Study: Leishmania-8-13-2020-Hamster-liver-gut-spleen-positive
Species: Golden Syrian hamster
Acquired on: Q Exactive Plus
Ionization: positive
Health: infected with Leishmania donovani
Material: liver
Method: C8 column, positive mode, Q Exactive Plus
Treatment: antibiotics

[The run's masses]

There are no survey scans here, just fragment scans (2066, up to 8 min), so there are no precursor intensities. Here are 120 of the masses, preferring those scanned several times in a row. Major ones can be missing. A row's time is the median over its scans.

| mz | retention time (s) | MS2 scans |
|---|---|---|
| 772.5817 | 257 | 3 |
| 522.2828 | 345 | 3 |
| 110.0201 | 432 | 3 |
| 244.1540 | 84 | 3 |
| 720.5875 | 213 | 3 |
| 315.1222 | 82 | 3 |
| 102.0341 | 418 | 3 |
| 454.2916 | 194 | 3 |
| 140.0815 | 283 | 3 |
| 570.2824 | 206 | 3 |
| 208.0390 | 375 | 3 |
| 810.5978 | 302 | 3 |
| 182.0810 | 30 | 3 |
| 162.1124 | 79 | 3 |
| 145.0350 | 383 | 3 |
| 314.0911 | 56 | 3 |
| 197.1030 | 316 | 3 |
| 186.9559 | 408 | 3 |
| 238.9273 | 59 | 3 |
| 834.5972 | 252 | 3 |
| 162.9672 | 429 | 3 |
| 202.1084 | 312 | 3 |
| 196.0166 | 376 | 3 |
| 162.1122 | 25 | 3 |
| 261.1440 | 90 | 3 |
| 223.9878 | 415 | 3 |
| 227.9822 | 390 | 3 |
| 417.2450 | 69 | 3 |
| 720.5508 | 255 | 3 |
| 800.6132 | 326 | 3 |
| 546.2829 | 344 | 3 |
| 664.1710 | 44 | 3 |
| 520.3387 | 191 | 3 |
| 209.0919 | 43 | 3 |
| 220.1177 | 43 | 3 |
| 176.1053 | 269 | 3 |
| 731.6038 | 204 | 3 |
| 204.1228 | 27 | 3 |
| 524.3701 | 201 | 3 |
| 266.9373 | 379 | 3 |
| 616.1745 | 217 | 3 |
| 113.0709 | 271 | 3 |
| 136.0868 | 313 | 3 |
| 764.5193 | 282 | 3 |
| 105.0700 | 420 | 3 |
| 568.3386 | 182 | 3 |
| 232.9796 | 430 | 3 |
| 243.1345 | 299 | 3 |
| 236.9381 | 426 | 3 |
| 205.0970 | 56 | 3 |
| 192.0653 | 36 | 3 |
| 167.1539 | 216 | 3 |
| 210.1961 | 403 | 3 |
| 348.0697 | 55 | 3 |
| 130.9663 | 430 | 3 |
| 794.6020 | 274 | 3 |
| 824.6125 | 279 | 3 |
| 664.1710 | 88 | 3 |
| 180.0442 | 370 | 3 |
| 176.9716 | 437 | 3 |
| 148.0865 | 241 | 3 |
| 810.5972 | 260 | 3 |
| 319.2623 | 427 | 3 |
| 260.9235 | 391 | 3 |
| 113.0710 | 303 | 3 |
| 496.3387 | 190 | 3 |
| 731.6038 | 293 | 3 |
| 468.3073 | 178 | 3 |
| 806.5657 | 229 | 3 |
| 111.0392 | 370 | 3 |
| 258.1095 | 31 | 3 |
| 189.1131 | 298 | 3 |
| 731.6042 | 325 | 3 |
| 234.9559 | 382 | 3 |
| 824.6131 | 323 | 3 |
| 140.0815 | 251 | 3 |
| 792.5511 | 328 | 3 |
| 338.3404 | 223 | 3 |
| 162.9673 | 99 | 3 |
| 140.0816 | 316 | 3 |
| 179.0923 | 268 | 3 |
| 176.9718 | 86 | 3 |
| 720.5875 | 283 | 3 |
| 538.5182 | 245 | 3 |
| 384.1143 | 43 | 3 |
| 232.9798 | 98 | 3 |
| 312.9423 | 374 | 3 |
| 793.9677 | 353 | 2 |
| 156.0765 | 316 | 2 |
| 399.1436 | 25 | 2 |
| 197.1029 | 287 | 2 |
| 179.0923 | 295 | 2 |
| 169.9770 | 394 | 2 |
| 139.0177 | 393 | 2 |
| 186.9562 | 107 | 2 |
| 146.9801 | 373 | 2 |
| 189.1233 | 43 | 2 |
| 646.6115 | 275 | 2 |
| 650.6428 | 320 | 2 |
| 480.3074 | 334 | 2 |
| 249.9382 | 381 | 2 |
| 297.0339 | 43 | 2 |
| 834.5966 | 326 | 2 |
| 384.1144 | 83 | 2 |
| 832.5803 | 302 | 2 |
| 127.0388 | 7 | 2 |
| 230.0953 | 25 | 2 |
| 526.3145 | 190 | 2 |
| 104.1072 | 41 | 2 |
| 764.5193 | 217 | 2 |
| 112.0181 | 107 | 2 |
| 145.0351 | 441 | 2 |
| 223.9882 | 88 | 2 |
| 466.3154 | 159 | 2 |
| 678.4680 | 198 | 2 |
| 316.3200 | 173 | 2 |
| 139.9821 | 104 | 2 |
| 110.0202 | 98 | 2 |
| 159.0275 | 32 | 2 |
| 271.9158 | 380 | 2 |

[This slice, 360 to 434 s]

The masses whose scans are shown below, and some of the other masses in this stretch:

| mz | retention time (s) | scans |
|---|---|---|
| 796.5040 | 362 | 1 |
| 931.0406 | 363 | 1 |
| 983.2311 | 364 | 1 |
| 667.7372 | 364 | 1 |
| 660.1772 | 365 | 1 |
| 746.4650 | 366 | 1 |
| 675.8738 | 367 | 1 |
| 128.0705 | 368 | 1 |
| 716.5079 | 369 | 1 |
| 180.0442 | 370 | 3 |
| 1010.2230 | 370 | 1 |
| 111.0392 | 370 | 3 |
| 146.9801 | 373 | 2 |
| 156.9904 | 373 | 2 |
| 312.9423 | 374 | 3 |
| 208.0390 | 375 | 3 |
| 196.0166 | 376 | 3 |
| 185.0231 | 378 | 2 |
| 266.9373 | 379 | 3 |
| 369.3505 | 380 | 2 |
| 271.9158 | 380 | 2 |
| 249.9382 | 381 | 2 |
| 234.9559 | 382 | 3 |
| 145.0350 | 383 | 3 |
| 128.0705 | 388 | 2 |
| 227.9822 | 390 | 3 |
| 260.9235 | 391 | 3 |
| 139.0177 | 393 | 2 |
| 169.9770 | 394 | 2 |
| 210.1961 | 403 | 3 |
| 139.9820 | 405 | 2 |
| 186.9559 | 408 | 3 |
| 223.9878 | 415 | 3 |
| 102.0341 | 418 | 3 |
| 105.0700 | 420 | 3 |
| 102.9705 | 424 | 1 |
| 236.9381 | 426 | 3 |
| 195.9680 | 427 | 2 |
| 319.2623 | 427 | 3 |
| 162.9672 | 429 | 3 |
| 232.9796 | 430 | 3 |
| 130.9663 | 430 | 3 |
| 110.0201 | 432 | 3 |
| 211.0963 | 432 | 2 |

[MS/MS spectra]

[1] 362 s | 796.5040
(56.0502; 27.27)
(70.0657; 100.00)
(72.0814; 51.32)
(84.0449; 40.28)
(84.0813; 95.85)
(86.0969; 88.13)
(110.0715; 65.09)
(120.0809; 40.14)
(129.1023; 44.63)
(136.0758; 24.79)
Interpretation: Low-mass fragments fit 120.0809 C8H10N+, 110.0715 C5H8N3+, 86.0969 C5H12N+, 84.0813 C5H10N+, 84.0449 C4H6NO+, 72.0814 C4H10N+, 70.0657 C4H8N+, 56.0502 C3H6N+. Often a marker: 120.0809 (phenylalanine immonium), 110.0715 (histidine immonium), 84.0813 (lysine or pipecolate immonium); isomers are possible.

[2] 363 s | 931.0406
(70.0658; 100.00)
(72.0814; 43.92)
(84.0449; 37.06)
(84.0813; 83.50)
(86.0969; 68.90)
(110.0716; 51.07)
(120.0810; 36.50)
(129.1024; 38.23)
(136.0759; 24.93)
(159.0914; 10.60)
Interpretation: Low-mass fragments fit 159.0914 C10H11N2+, 120.0810 C8H10N+, 110.0716 C5H8N3+, 86.0969 C5H12N+, 84.0813 C5H10N+, 84.0449 C4H6NO+, 72.0814 C4H10N+, 70.0658 C4H8N+. Often a marker: 120.0810 (phenylalanine immonium), 110.0716 (histidine immonium), 86.0969 (leucine or isoleucine immonium); isomers are possible.

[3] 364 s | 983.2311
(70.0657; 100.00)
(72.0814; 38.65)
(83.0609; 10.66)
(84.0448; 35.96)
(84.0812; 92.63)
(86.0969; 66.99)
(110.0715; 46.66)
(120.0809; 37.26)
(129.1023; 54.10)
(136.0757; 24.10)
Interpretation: Low-mass fragments fit 120.0809 C8H10N+, 110.0715 C5H8N3+, 86.0969 C5H12N+, 84.0812 C5H10N+, 84.0448 C4H6NO+, 83.0609 C4H7N2+, 72.0814 C4H10N+, 70.0657 C4H8N+. Often a marker: 120.0809 (phenylalanine immonium), 110.0715 (histidine immonium), 86.0969 (leucine or isoleucine immonium); isomers are possible.

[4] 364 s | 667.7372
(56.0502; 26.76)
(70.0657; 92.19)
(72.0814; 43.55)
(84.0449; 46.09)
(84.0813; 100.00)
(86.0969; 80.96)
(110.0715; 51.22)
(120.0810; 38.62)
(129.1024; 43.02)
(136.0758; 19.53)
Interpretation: Low-mass fragments fit 120.0810 C8H10N+, 110.0715 C5H8N3+, 86.0969 C5H12N+, 84.0813 C5H10N+, 84.0449 C4H6NO+, 72.0814 C4H10N+, 70.0657 C4H8N+, 56.0502 C3H6N+. Often a marker: 120.0810 (phenylalanine immonium), 110.0715 (histidine immonium), 86.0969 (leucine or isoleucine immonium); isomers are possible.

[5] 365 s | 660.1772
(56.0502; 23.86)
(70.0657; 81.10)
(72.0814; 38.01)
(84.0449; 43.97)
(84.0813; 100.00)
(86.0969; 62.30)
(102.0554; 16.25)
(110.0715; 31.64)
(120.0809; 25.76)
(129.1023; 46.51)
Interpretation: Low-mass fragments fit 120.0809 C8H10N+, 110.0715 C5H8N3+, 102.0554 C4H8NO2+, 86.0969 C5H12N+, 84.0813 C5H10N+, 84.0449 C4H6NO+, 72.0814 C4H10N+, 70.0657 C4H8N+, 56.0502 C3H6N+. Often a marker: 120.0809 (phenylalanine immonium), 110.0715 (histidine immonium), 86.0969 (leucine or isoleucine immonium); isomers are possible.

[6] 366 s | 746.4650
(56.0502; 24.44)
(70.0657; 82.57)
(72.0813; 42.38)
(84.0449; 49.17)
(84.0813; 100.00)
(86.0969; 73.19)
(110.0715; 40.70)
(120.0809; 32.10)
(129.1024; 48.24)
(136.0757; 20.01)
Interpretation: Low-mass fragments fit 120.0809 C8H10N+, 110.0715 C5H8N3+, 86.0969 C5H12N+, 84.0813 C5H10N+, 84.0449 C4H6NO+, 72.0813 C4H10N+, 70.0657 C4H8N+, 56.0502 C3H6N+. Often a marker: 120.0809 (phenylalanine immonium), 110.0715 (histidine immonium), 86.0969 (leucine or isoleucine immonium); isomers are possible.

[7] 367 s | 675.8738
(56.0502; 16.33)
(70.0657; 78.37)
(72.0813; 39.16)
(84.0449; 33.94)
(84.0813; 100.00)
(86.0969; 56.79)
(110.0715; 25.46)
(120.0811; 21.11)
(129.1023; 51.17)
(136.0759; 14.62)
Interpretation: Low-mass fragments fit 120.0811 C8H10N+, 110.0715 C5H8N3+, 86.0969 C5H12N+, 84.0813 C5H10N+, 84.0449 C4H6NO+, 72.0813 C4H10N+, 70.0657 C4H8N+, 56.0502 C3H6N+. Often a marker: 120.0811 (phenylalanine immonium), 110.0715 (histidine immonium), 86.0969 (leucine or isoleucine immonium); isomers are possible.

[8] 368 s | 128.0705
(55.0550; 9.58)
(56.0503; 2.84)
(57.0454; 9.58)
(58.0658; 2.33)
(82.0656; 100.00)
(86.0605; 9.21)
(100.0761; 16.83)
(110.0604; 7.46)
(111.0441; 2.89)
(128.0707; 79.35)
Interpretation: The ion is C6H10NO2+. Class: Carboxylic acids and derivatives.
Peaks: m/z 128.0707 C6H10NO2+ precursor; m/z 110.0604 C6H8NO+ (loss of H2O); m/z 100.0761 C5H10NO+ (loss of CO); m/z 86.0605 C4H8NO+ (loss of C2H2O); m/z 82.0656 C5H8N+ (loss of CH2O2); m/z 55.0550 C4H7+ (loss of C2H3NO2)

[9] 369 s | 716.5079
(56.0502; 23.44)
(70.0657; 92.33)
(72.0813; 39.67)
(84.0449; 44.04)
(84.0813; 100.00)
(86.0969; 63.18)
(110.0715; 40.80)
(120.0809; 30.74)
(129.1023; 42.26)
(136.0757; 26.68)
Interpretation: Low-mass fragments fit 120.0809 C8H10N+, 110.0715 C5H8N3+, 86.0969 C5H12N+, 84.0813 C5H10N+, 84.0449 C4H6NO+, 72.0813 C4H10N+, 70.0657 C4H8N+, 56.0502 C3H6N+. Often a marker: 120.0809 (phenylalanine immonium), 110.0715 (histidine immonium), 86.0969 (leucine or isoleucine immonium); isomers are possible.

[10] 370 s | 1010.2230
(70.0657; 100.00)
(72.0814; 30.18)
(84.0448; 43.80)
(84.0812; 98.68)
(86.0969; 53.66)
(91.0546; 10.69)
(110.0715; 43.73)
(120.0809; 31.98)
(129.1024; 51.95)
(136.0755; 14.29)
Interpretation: Low-mass fragments fit 120.0809 C8H10N+, 110.0715 C5H8N3+, 91.0546 C7H7+, 86.0969 C5H12N+, 84.0812 C5H10N+, 84.0448 C4H6NO+, 72.0814 C4H10N+, 70.0657 C4H8N+. Often a marker: 120.0809 (phenylalanine immonium), 110.0715 (histidine immonium), 86.0969 (leucine or isoleucine immonium); isomers are possible.

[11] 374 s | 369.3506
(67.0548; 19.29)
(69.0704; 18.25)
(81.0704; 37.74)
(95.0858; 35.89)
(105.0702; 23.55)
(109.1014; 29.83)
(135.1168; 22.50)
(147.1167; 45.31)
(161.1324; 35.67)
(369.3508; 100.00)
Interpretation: The ion is C27H45+. Class: Steroids and steroid derivatives.
Peaks: m/z 369.3508 C27H45+ precursor; m/z 161.1324 C12H17+; m/z 147.1167 C11H15+; m/z 135.1168 C10H15+; m/z 109.1014 C8H13+; m/z 105.0702 C8H9+; m/z 95.0858 C7H11+; m/z 81.0704 C6H9+; m/z 69.0704 C5H9+; m/z 67.0548 C5H7+

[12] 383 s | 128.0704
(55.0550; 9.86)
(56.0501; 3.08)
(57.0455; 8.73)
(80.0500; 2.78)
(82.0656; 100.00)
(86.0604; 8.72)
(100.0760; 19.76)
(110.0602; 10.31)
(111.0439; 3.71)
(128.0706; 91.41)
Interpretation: The ion is C6H10NO2+. Class: Carboxylic acids and derivatives.
Peaks: m/z 128.0706 C6H10NO2+ precursor; m/z 110.0602 C6H8NO+ (loss of H2O); m/z 100.0760 C5H10NO+ (loss of CO); m/z 86.0604 C4H8NO+ (loss of C2H2O); m/z 82.0656 C5H8N+ (loss of CH2O2); m/z 55.0550 C4H7+ (loss of C2H3NO2)

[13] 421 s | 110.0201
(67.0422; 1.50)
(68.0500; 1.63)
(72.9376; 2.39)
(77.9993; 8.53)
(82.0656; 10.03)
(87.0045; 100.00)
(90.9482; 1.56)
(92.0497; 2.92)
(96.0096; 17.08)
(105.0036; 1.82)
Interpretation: Likely inorganic or metal-containing ion. This scan alone may not settle the call.

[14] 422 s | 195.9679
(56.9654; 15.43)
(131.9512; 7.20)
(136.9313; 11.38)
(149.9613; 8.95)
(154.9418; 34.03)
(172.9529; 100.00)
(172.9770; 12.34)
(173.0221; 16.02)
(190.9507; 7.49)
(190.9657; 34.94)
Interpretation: Likely inorganic or metal-containing ion.

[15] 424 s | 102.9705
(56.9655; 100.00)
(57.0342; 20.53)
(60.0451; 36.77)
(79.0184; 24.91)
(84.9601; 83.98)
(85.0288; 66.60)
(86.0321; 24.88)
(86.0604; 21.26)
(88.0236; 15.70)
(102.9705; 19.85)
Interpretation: Precursor loses H2O to 84.9601, CH2O2 to 56.9655.

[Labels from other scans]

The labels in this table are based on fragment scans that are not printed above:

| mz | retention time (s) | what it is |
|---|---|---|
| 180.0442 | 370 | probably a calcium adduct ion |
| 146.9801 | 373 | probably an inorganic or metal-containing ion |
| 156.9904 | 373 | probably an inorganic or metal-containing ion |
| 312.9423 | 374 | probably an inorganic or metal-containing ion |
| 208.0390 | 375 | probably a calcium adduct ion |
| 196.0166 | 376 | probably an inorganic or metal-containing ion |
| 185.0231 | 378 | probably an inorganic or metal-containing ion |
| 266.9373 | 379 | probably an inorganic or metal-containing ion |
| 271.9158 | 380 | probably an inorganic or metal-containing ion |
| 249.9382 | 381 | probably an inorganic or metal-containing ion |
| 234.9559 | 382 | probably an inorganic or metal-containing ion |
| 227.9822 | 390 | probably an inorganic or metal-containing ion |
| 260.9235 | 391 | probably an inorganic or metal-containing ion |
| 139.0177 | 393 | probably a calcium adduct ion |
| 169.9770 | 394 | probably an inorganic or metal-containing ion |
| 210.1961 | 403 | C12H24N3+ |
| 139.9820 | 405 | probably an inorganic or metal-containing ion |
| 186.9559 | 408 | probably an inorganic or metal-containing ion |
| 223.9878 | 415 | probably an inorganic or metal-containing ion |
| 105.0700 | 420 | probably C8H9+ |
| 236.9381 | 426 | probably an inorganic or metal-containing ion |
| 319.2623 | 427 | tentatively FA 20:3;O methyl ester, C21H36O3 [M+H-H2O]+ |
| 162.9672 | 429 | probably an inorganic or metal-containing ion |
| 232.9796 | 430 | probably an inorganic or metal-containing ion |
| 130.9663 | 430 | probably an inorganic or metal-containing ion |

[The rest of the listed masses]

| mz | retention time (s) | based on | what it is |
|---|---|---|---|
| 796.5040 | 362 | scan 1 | not assigned |
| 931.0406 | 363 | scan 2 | not assigned |
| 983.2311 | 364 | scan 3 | not assigned |
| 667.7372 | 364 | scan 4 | not assigned |
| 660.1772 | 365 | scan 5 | not assigned |
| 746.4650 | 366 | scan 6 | not assigned |
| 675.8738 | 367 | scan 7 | not assigned |
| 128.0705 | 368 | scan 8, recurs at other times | C6H10NO2+ (perhaps background, or a peak's tail) |
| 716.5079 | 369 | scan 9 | not assigned |
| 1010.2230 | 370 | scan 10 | not assigned |
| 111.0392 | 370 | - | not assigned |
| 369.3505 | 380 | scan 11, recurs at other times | C27H45+ (perhaps background, or a peak's tail) |
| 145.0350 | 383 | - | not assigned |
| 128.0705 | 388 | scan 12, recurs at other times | C6H10NO2+ (perhaps background, or a peak's tail) |
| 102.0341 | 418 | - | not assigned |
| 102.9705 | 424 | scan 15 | not assigned |
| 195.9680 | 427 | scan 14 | probably an inorganic or metal-containing ion |
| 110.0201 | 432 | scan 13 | probably an inorganic or metal-containing ion |
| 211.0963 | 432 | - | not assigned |